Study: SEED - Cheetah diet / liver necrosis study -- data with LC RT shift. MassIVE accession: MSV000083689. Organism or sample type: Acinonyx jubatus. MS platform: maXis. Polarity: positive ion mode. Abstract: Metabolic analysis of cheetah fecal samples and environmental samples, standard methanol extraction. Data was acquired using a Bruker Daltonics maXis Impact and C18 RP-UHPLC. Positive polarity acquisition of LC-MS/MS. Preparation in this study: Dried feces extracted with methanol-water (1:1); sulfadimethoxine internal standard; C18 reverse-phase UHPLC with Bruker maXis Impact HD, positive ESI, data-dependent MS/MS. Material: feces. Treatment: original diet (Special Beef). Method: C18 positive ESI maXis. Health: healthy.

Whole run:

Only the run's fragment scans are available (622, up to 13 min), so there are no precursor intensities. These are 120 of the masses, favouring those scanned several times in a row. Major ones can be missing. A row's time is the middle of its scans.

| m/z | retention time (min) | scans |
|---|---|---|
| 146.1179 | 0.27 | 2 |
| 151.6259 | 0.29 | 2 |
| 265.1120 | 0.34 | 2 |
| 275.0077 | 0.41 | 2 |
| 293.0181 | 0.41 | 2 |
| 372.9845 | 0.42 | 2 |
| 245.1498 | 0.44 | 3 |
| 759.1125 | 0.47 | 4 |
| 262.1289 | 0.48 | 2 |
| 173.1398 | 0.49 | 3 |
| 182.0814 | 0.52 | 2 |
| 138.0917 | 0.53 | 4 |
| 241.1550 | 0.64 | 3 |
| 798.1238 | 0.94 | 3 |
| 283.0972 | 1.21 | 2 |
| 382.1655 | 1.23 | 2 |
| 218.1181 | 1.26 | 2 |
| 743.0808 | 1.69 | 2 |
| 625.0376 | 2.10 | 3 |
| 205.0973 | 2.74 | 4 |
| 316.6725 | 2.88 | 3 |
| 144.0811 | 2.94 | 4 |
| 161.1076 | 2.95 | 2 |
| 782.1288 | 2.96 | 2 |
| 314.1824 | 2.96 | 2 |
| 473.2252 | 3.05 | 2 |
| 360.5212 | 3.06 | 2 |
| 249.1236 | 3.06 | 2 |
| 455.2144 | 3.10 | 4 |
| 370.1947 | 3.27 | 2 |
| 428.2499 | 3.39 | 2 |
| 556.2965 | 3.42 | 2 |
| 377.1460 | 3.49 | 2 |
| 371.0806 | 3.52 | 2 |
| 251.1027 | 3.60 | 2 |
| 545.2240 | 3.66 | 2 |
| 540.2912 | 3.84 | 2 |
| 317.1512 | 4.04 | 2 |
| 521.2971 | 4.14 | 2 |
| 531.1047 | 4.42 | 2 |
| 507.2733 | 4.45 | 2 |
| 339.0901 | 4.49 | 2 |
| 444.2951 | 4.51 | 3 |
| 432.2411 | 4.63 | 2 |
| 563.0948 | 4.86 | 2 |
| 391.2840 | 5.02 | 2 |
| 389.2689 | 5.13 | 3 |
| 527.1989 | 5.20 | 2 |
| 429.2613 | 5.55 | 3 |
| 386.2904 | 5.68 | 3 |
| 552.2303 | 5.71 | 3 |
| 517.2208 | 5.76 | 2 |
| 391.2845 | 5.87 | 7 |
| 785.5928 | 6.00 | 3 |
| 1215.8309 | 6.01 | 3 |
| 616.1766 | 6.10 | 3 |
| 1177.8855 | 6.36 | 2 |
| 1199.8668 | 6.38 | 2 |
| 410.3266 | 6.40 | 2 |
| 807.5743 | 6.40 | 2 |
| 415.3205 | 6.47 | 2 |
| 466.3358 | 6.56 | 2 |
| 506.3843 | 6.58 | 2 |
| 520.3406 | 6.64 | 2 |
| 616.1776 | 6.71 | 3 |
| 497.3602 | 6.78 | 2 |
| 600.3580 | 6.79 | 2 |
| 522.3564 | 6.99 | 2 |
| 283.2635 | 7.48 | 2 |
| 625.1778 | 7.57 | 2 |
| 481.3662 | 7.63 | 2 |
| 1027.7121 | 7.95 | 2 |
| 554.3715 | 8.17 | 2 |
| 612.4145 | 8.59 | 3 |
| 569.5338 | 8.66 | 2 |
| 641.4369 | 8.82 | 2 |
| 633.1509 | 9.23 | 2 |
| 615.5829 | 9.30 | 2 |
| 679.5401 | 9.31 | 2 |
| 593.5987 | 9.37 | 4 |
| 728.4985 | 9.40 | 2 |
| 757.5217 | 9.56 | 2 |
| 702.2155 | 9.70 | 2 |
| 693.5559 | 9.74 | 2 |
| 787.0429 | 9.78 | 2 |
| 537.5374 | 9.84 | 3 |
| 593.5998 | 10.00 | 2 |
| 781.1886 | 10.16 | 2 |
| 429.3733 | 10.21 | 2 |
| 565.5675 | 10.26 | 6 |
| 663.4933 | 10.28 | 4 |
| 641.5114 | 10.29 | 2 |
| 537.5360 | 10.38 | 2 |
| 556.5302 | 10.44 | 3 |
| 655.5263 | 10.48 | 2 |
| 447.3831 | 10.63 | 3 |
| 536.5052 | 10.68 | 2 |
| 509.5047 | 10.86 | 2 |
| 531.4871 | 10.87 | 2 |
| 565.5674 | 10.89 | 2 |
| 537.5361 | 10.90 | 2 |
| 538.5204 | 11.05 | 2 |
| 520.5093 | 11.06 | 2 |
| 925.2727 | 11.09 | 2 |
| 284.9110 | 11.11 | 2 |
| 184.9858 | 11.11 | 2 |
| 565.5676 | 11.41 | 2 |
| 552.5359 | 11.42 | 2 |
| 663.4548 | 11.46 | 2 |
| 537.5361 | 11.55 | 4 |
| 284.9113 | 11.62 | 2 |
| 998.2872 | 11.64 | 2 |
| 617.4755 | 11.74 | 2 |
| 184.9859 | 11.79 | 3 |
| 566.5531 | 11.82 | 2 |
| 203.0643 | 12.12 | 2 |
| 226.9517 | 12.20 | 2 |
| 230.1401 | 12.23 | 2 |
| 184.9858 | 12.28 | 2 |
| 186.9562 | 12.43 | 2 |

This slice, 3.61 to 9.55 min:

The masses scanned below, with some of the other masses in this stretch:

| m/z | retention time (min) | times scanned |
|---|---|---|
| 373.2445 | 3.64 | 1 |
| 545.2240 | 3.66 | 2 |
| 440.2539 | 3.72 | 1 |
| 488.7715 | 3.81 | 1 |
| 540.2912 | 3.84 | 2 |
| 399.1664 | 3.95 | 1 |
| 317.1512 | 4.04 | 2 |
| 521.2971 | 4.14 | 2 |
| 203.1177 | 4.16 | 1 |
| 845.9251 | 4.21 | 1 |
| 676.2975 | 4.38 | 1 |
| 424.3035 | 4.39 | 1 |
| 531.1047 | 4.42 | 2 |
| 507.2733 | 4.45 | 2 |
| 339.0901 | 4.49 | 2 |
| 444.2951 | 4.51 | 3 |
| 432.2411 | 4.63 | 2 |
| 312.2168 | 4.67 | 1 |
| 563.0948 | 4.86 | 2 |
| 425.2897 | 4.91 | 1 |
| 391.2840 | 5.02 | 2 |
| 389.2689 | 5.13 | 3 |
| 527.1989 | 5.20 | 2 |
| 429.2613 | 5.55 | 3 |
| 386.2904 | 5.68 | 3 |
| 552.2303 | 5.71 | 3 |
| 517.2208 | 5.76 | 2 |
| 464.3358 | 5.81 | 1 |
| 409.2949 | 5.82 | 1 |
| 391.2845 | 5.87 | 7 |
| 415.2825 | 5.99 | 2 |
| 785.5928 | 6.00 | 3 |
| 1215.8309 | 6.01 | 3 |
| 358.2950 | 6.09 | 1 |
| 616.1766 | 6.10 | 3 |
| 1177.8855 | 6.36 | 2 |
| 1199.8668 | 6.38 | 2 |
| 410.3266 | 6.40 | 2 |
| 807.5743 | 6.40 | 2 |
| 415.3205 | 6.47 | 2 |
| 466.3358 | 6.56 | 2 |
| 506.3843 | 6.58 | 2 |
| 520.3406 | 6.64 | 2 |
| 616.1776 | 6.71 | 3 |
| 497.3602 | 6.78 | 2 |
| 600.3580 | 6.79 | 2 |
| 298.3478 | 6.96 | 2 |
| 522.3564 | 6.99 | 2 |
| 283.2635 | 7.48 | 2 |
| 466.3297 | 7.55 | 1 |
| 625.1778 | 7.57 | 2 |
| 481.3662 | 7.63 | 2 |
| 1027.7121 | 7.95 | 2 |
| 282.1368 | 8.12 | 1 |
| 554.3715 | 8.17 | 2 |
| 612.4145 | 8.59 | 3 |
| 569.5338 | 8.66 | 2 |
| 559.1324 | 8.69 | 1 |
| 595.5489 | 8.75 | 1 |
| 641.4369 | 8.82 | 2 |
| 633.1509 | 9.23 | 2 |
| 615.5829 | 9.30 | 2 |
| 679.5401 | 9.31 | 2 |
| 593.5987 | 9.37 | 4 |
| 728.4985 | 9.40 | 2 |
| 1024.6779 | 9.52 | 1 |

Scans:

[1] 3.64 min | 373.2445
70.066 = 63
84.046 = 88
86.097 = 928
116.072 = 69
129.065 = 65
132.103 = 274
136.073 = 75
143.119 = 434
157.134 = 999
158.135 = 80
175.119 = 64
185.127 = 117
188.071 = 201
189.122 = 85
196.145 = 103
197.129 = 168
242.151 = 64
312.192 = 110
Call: C17H33N4O5+; most likely C17H32N4O5 as [M+H]+. No structure assigned. Estimated probability 0.94. Class: Polypeptides.
Peak formulas, by exact mass:
- m/z 312.192 C15H26N3O4+
- m/z 242.151 C11H20N3O3+
- m/z 197.129 C10H17N2O2+
- m/z 196.145 C10H18N3O+
- m/z 188.071 C11H10NO2+
- m/z 175.119 C6H15N4O2+
- m/z 157.134 C8H17N2O+
- m/z 143.119 C7H15N2O+
- m/z 132.103 C6H14NO2+
- m/z 129.065 C5H9N2O2+
- m/z 86.097 C5H12N+
- m/z 84.046 C4H6NO+
- m/z 70.066 C4H8N+

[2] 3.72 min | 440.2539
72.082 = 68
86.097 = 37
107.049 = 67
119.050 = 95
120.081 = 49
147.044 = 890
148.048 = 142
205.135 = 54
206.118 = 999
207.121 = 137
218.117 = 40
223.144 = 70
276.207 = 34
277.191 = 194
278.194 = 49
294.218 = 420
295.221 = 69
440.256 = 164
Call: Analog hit: Dicoumaroyl Spermidine | O=C(C=Cc1ccc(O)cc1)NCCCCNCCCNC(=O)C=Cc1ccc(O)cc1 | [M+H]+ | delta +2.0157 | +H2. (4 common, 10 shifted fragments) That gives C25H33N3O4 ([M+H]+). Suggests two more hydrogens (a reduced form). The scaffold is a hypothesis.
Peak formulas, by exact mass:
- m/z 440.256 C25H34N3O4+ precursor
- m/z 294.218 C16H28N3O2+
- m/z 277.191 C16H25N2O2+
- m/z 276.207 C16H26N3O+
- m/z 223.144 C12H19N2O2+
- m/z 206.118 C12H16NO2+
- m/z 147.044 C9H7O2+
- m/z 119.050 C8H7O+

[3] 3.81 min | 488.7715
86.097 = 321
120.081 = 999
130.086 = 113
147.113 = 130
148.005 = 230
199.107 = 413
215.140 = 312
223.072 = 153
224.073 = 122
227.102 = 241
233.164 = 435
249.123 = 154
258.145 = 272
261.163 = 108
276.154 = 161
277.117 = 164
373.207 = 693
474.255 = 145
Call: Fragments with one fitting formula: 147.113 C6H15N2O2+, 120.081 C8H10N+, 86.097 C5H12N+.

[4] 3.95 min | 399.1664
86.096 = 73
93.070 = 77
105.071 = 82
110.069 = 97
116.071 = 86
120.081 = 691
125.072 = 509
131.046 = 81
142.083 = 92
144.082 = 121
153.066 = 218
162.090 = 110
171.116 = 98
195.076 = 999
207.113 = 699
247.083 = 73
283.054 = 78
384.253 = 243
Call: Fragments with one fitting formula: 144.082 C10H10N+, 125.072 C6H9N2O+, 120.081 C8H10N+, 116.071 C5H10NO2+, 93.070 C7H9+.

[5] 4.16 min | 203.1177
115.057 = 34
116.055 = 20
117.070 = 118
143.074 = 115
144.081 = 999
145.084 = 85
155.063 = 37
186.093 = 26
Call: [M+H]+ of N-Acetyltryptamine (C12H14N2O); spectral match. CC(=O)NCCc1c[nH]c2ccccc12. Class: Organoheterocyclic compounds / Indoles and derivatives.
Peak formulas, by exact mass:
- m/z 144.081 C10H10N+
- m/z 143.074 C10H9N+•
- m/z 117.070 C9H9+

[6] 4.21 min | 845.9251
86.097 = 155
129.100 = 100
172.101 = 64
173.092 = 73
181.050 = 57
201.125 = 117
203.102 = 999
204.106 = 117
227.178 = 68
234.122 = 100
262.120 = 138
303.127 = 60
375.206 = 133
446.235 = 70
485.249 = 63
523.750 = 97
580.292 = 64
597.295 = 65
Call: Fragments with one fitting formula: 173.092 C7H13N2O3+, 86.097 C5H12N+.

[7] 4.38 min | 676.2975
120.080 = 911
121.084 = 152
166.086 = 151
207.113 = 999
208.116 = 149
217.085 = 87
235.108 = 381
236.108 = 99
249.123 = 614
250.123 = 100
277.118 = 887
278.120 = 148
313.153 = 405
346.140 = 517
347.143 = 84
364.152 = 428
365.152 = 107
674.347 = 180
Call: C35H42N5O9+; most likely C35H41N5O9 as [M+H]+. No structure assigned. Estimated probability 0.95. Class: Carboxylic acids and derivatives.
Chance of each structure for C35H41N5O9 [M+H]+:
- NC(Cc1ccccc1)C(=O)NC(CCC(=O)O)C(=O)NC(CO)C(=O)NC(Cc1ccccc1)C(=O)NC(Cc1ccccc1)C(=O)O (in silico) (0.19)
- NC(CO)C(=O)NC(Cc1ccccc1)C(=O)NC(CCC(=O)O)C(=O)NC(Cc1ccccc1)C(=O)NC(Cc1ccccc1)C(=O)O (in silico) (0.03)
- other (0.78)
Peak formulas, by exact mass:
- m/z 365.152 C24H19N3O+•
- m/z 346.140 C17H20N3O5+
- m/z 277.118 C14H17N2O4+
- m/z 249.123 C11H15N5O2+•
- m/z 236.108 C16H14NO+
- m/z 235.108 C12H15N2O3+
- m/z 207.113 C11H15N2O2+
- m/z 166.086 C9H12NO2+
- m/z 120.080 C8H10N+

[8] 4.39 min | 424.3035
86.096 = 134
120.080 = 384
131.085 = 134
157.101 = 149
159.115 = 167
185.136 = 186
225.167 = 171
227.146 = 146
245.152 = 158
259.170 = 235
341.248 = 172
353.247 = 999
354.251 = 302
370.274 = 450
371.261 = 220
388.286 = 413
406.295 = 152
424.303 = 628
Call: Losses from the precursor: H2O to 406.295. Fragments with one fitting formula: 131.085 C10H11+, 86.096 C5H12N+.

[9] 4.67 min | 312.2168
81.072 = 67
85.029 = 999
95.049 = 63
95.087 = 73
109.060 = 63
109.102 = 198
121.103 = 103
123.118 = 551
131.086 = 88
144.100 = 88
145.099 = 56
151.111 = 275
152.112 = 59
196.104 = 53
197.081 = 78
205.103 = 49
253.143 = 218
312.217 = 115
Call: The ion is C17H30NO4+. Estimated probability 0.98. Class: Fatty Acyls. This scan alone may not settle the call.
Peak formulas, by exact mass:
- m/z 312.217 C17H30NO4+ precursor
- m/z 197.081 C10H13O4+
- m/z 151.111 C10H15O+
- m/z 131.086 C10H11+
- m/z 123.118 C9H15+
- m/z 109.102 C8H13+
- m/z 95.049 C6H7O+
- m/z 85.029 C4H5O2+

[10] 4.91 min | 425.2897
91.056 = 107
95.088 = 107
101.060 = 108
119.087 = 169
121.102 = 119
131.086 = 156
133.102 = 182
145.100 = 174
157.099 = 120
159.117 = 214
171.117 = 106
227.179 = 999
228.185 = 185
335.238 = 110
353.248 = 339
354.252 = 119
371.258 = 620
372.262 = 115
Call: C24H41O6+; most likely C24H40O6 as [M+H]+. No structure assigned. Estimated probability 0.92. Class: Steroids and steroid derivatives.
Chance of each structure for C24H40O6 [M+H]+:
- CC(CCC(=O)O)C1CCC2C3C(O)C(O)C4CC(O)CCC4(C)C3CC(O)C12C (0.17)
- CC(CCC(=O)O)C1(O)CCC2C3C(O)CC4CC(O)CCC4(C)C3CC(O)C21C (0.12)
- CC(CCC(=O)O)C1C(O)CC2C3C(O)CC4CC(O)CCC4(C)C3CC(O)C21C (0.08)
- 1beta-Hydroxycholic acid, CC(CCC(=O)O)C1CCC2C3C(O)CC4CC(O)CC(O)C4(C)C3CC(O)C12C (0.08)
- other (0.55)
Peak formulas, by exact mass:
- m/z 371.258 C24H35O3+
- m/z 353.248 C24H33O2+
- m/z 335.238 C24H31O+
- m/z 227.179 C17H23+
- m/z 171.117 C13H15+
- m/z 159.117 C12H15+
- m/z 133.102 C10H13+
- m/z 131.086 C10H11+
- m/z 121.102 C9H13+
- m/z 119.087 C9H11+
- m/z 101.060 C5H9O2+

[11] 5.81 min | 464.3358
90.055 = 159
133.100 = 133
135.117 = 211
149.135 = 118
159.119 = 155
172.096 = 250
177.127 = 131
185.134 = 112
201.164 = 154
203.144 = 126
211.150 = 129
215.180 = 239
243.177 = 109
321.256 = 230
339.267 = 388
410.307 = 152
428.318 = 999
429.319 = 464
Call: C27H46NO5+; most likely C27H45NO5 as [M+H]+. No structure assigned. Estimated probability 0.92. Class: Steroids and steroid derivatives.
Chance of each structure for C27H45NO5 [M+H]+:
- Sarcoursodeoxycholic acid, CC(CCC(=O)N(C)CC(=O)O)C1CCC2C3C(O)CC4CC(O)CCC4(C)C3CCC12C (0.09)
- CC(CCC(=O)N(C)CC(=O)O)C1CCC2C3CCC4CC(O)CCC4(C)C3CC(O)C12C (0.05)
- Ala-DCA, CC(NC(=O)CCC(C)C1CCC2C3CCC4CC(O)CCC4(C)C3CC(O)C12C)C(=O)O (0.05)
- CC(CCC(=O)NCCC(=O)O)C1CCC2C3CCC4CC(O)CCC4(C)C3CC(O)C12C (0.03)
- other (0.78)
Peak formulas, by exact mass:
- m/z 428.318 C27H42NO3+
- m/z 410.307 C27H40NO2+
- m/z 215.180 C16H23+
- m/z 203.144 C14H19O+
- m/z 201.164 C15H21+
- m/z 185.134 C14H17+
- m/z 135.117 C10H15+
- m/z 90.055 C3H8NO2+

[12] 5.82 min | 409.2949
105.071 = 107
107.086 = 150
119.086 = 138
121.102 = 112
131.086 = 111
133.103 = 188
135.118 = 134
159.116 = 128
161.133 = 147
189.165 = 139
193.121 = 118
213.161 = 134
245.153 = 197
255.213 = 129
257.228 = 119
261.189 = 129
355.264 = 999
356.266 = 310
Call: The ion is C24H41O5+. Estimated probability 1.00. Class: Steroids and steroid derivatives.
Chance of each structure for C24H40O5 [M+H]+:
- Muricholic acid, CC(CCC(=O)O)C1CCC2C3C(O)C(O)C4CC(O)CCC4(C)C3CCC12C (0.11)
- cholic acid, CC(CCC(=O)O)C1CCC2C3C(O)CC4CC(O)CCC4(C)C3CC(O)C12C (0.08)
- 1,3,12-Trihydroxycholan-24-oic acid, CC(CCC(=O)O)C1CCC2C3CCC4CC(O)CC(O)C4(C)C3CC(O)C12C (0.05)
- 1beta,3alpha,7alpha-Trihydroxy-5beta-cholan-24-oic Acid, CC(CCC(=O)O)C1CCC2C3C(O)CC4CC(O)CC(O)C4(C)C3CCC12C (0.05)
- avicholic acid, CC(CCC(=O)O)C1C(O)CC2C3C(O)CC4CC(O)CCC4(C)C3CCC21C (0.03)
- other (0.68)
Peak formulas, by exact mass:
- m/z 355.264 C24H35O2+
- m/z 257.228 C19H29+
- m/z 161.133 C12H17+
- m/z 159.116 C12H15+
- m/z 135.118 C10H15+
- m/z 131.086 C10H11+
- m/z 119.086 C9H11+
- m/z 107.086 C8H11+
- m/z 105.071 C8H9+

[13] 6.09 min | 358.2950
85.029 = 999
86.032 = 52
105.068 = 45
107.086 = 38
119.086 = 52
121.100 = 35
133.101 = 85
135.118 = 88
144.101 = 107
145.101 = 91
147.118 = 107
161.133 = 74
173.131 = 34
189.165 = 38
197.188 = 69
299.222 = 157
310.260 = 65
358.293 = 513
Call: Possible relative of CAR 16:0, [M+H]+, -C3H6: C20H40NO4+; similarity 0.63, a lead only. Candidate ion formulas, none certain: C20H40NO4+ 0.67. Assuming C20H40NO4+: assigned ions: 299.222 C17H31O4+, 161.133 C12H17+, 147.118 C11H15+, 145.101 C11H13+, 135.118 C10H15+, 133.101 C10H13+, 119.086 C9H11+, 85.029 C4H5O2+. Losses from the precursor: C3H9N to 299.222.

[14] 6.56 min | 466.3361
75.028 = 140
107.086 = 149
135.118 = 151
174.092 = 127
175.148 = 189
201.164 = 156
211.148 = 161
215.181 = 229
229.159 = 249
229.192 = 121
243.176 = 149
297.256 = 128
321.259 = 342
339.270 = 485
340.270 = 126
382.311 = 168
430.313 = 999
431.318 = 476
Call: [M+H]+ of C27H47NO3S; best candidate, uncertain: CSCCNC(=O)CCC(C)C1CCC2C3CCC4CC(O)CCC4(C)C3CC(O)C12C. Estimated probability 0.54. Class: Steroids and steroid derivatives.
Chance of each structure for C27H47NO3S [M+H]+:
- CSCCNC(=O)CCC(C)C1CCC2C3CCC4CC(O)CCC4(C)C3CC(O)C12C (0.54)
- CSCCNC(=O)CCC(C)C1CCC2C3C(O)CC4CC(O)CCC4(C)C3CCC12C (0.06)
- other (0.40)
Peak formulas, by exact mass:
- m/z 430.313 C27H44NOS+
- m/z 382.311 C26H40NO+
- m/z 339.270 C24H35O+
- m/z 321.259 C24H33+
- m/z 229.159 C16H21O+
- m/z 211.148 C16H19+
- m/z 201.164 C15H21+
- m/z 175.148 C13H19+
- m/z 174.092 C11H12NO+
- m/z 107.086 C8H11+

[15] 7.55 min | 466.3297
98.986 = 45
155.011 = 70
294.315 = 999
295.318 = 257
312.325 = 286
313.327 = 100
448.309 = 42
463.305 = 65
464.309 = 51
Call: C23H49NO6P+; most likely C23H48NO6P as [M+H]+. No structure assigned. Estimated probability 0.98. Class: Glycerophospholipids.
Chance of each structure for C23H48NO6P [M+H]+:
- CCCCCCCCC=CCCCCCCCCNCCOP(=O)(O)OCC(O)CO (in silico) (0.09)
- other (0.91)
Peak formulas, by exact mass:
- m/z 294.315 C20H40N+
- m/z 155.011 C3H8O5P+

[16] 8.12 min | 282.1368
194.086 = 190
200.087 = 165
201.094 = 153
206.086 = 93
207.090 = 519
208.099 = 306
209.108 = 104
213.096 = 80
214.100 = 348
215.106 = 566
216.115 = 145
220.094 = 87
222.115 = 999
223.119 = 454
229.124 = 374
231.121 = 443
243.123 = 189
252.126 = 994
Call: Losses from the precursor: CH2O to 252.126, C2H4O2 to 222.115.

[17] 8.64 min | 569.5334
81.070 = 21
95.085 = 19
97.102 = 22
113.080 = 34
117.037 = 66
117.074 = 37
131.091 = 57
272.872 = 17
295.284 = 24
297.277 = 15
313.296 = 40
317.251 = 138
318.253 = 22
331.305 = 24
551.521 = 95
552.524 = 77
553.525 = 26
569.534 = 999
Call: Likely inorganic or metal-containing ion. This scan alone may not settle the call. Estimated probability 0.78.

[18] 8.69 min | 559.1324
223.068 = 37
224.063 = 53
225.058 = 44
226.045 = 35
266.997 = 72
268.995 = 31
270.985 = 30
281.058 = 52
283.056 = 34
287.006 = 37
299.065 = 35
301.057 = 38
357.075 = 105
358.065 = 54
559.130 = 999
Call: Likely siloxane background ion. This scan alone may not settle the call. Estimated probability 0.93.

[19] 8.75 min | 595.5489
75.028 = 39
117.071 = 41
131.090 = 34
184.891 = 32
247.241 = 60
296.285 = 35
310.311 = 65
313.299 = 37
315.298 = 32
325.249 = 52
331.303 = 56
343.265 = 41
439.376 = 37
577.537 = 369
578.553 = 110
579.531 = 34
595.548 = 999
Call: Candidate ion formulas, none certain: C38H75O2S+ 0.08.

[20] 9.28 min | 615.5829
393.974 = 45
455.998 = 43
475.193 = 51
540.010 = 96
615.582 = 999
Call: The ion is C38H76N2NaO2+. This ion alone may not settle the call.

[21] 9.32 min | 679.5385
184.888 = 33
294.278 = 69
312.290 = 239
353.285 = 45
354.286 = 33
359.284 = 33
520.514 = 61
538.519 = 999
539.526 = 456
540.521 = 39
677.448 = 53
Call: A weak lead: PE-Cer 34:0;O3, C36H75N2O7P, [M+H]+. Estimated probability 0.61.
Peak formulas, by exact mass:
- m/z 538.519 C34H68NO3+
- m/z 353.285 C25H37O+
- m/z 312.290 C19H38NO2+

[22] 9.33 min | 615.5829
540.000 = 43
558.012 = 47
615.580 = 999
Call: The ion is C38H76N2NaO2+. This ion alone may not settle the call.

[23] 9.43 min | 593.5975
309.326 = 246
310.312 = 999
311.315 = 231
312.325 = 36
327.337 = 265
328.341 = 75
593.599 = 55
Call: Likely CCCCCCCCCCCCCCCCCC(=O)NCCNC(=O)CCCCCCCCCCCCCCCCC or a close isomer (C38H76N2O2, [M+H]+). Estimated probability 0.75. Class: Fatty Acyls.
Peak formulas, by exact mass:
- m/z 593.599 C38H77N2O2+ precursor
- m/z 327.337 C20H43N2O+
- m/z 310.312 C20H40NO+
- m/z 309.326 C20H41N2+

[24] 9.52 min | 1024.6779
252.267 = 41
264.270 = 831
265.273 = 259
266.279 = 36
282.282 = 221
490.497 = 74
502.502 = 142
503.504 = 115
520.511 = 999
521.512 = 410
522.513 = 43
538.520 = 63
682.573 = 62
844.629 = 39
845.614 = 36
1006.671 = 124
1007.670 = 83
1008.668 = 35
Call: The ion is C52H98NO18+. Some main peaks are unassigned, so the spectrum may be mixed.

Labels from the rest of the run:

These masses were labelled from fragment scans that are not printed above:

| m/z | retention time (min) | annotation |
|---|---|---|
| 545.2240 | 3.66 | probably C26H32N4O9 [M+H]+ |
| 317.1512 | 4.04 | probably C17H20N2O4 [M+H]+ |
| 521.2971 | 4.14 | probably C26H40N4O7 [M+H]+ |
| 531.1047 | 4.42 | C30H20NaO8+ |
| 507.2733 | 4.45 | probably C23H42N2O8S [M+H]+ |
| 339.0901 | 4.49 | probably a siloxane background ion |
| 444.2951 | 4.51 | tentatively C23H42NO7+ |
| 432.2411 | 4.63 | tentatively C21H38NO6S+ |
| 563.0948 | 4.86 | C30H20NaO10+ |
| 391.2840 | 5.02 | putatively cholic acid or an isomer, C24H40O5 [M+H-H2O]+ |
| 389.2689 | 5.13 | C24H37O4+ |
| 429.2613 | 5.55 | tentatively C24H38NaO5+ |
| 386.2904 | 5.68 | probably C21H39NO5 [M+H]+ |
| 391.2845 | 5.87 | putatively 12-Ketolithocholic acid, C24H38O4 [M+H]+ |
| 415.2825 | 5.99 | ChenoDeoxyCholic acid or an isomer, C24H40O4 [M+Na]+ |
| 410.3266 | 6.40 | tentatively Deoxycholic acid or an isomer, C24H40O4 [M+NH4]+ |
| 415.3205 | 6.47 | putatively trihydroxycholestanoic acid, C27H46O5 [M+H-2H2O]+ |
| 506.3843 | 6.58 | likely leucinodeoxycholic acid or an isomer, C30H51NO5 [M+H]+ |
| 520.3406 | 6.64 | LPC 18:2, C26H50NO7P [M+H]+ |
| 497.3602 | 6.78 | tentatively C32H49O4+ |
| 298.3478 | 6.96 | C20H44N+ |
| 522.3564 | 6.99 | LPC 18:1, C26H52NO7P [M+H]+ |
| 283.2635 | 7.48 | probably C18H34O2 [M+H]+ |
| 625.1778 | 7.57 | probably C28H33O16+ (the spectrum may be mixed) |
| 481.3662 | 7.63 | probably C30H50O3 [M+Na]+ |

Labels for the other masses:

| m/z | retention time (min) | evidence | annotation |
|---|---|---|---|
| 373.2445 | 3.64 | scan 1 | probably C17H32N4O5 [M+H]+ |
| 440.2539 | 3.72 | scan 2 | probably C25H33N3O4 [M+H]+ |
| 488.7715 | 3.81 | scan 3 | unknown |
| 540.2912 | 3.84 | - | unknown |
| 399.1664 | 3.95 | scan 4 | unknown |
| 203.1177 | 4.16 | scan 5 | putatively N-Acetyltryptamine, C12H14N2O [M+H]+ |
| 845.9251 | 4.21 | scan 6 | unknown |
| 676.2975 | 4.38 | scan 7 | probably C35H41N5O9 [M+H]+ |
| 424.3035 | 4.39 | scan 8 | unknown |
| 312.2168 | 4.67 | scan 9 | probably C17H30NO4+ |
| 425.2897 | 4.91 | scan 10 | probably C24H40O6 [M+H]+ |
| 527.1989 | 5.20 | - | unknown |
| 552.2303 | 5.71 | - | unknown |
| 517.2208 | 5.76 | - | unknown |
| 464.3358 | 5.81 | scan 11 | probably C27H45NO5 [M+H]+ |
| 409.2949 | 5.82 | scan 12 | C24H41O5+ |
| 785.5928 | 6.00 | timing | probably [2M+H]+ of the molecule that gives 415.2825 (ChenoDeoxyCholic acid or an isomer) |
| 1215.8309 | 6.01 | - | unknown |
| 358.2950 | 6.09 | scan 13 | unknown |
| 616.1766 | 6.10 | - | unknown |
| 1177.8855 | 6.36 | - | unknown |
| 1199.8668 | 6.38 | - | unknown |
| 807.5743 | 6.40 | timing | probably [2M+Na]+ of the molecule that gives 410.3266 (tentatively Deoxycholic acid or an isomer) |
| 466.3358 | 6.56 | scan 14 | tentatively CSCCNC(=O)CCC(C)C1CCC2C3CCC4CC(O)CCC4(C)C3CC(O)C12C, C27H47NO3S [M+H]+ |
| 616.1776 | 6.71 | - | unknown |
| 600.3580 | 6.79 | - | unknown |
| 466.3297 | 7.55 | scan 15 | probably C23H48NO6P [M+H]+ |
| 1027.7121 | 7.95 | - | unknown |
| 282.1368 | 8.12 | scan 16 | unknown |
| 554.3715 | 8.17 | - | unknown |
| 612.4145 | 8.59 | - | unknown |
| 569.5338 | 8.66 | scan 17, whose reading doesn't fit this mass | unknown |
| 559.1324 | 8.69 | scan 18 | probably a siloxane background ion |
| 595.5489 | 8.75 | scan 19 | unknown |
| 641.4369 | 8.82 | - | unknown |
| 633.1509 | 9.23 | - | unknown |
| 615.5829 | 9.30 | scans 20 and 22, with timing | probably [M+Na]+ of the molecule that gives 593.5987 (C38H76N2O2), usually a lab contaminant |
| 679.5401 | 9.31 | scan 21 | tentatively PE-Cer 34:0;O3, C36H75N2O7P [M+H]+ |
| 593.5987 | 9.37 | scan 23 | likely CCCCCCCCCCCCCCCCCC(=O)NCCNC(=O)CCCCCCCCCCCCCCCCC or an isomer, C38H76N2O2 [M+H]+, usually a lab contaminant |
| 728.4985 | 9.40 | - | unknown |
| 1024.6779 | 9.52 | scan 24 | probably C52H98NO18+ (the spectrum may be mixed) |

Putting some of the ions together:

- At 5.99 min, 2 masses probably come from one molecule, ChenoDeoxyCholic acid or an isomer (C24H40O4): 415.2825 [M+Na]+ and 785.5928 [2M+H]+.
- At 6.40 min, 2 masses probably come from one molecule, tentatively Deoxycholic acid or an isomer (C24H40O4): 410.3266 [M+NH4]+ and 807.5743 [2M+Na]+.
- At 9.37 min, 2 masses probably come from one molecule, likely CCCCCCCCCCCCCCCCCC(=O)NCCNC(=O)CCCCCCCCCCCCCCCCC or an isomer (C38H76N2O2), usually a lab contaminant: 593.5987 [M+H]+ and 615.5829 [M+Na]+.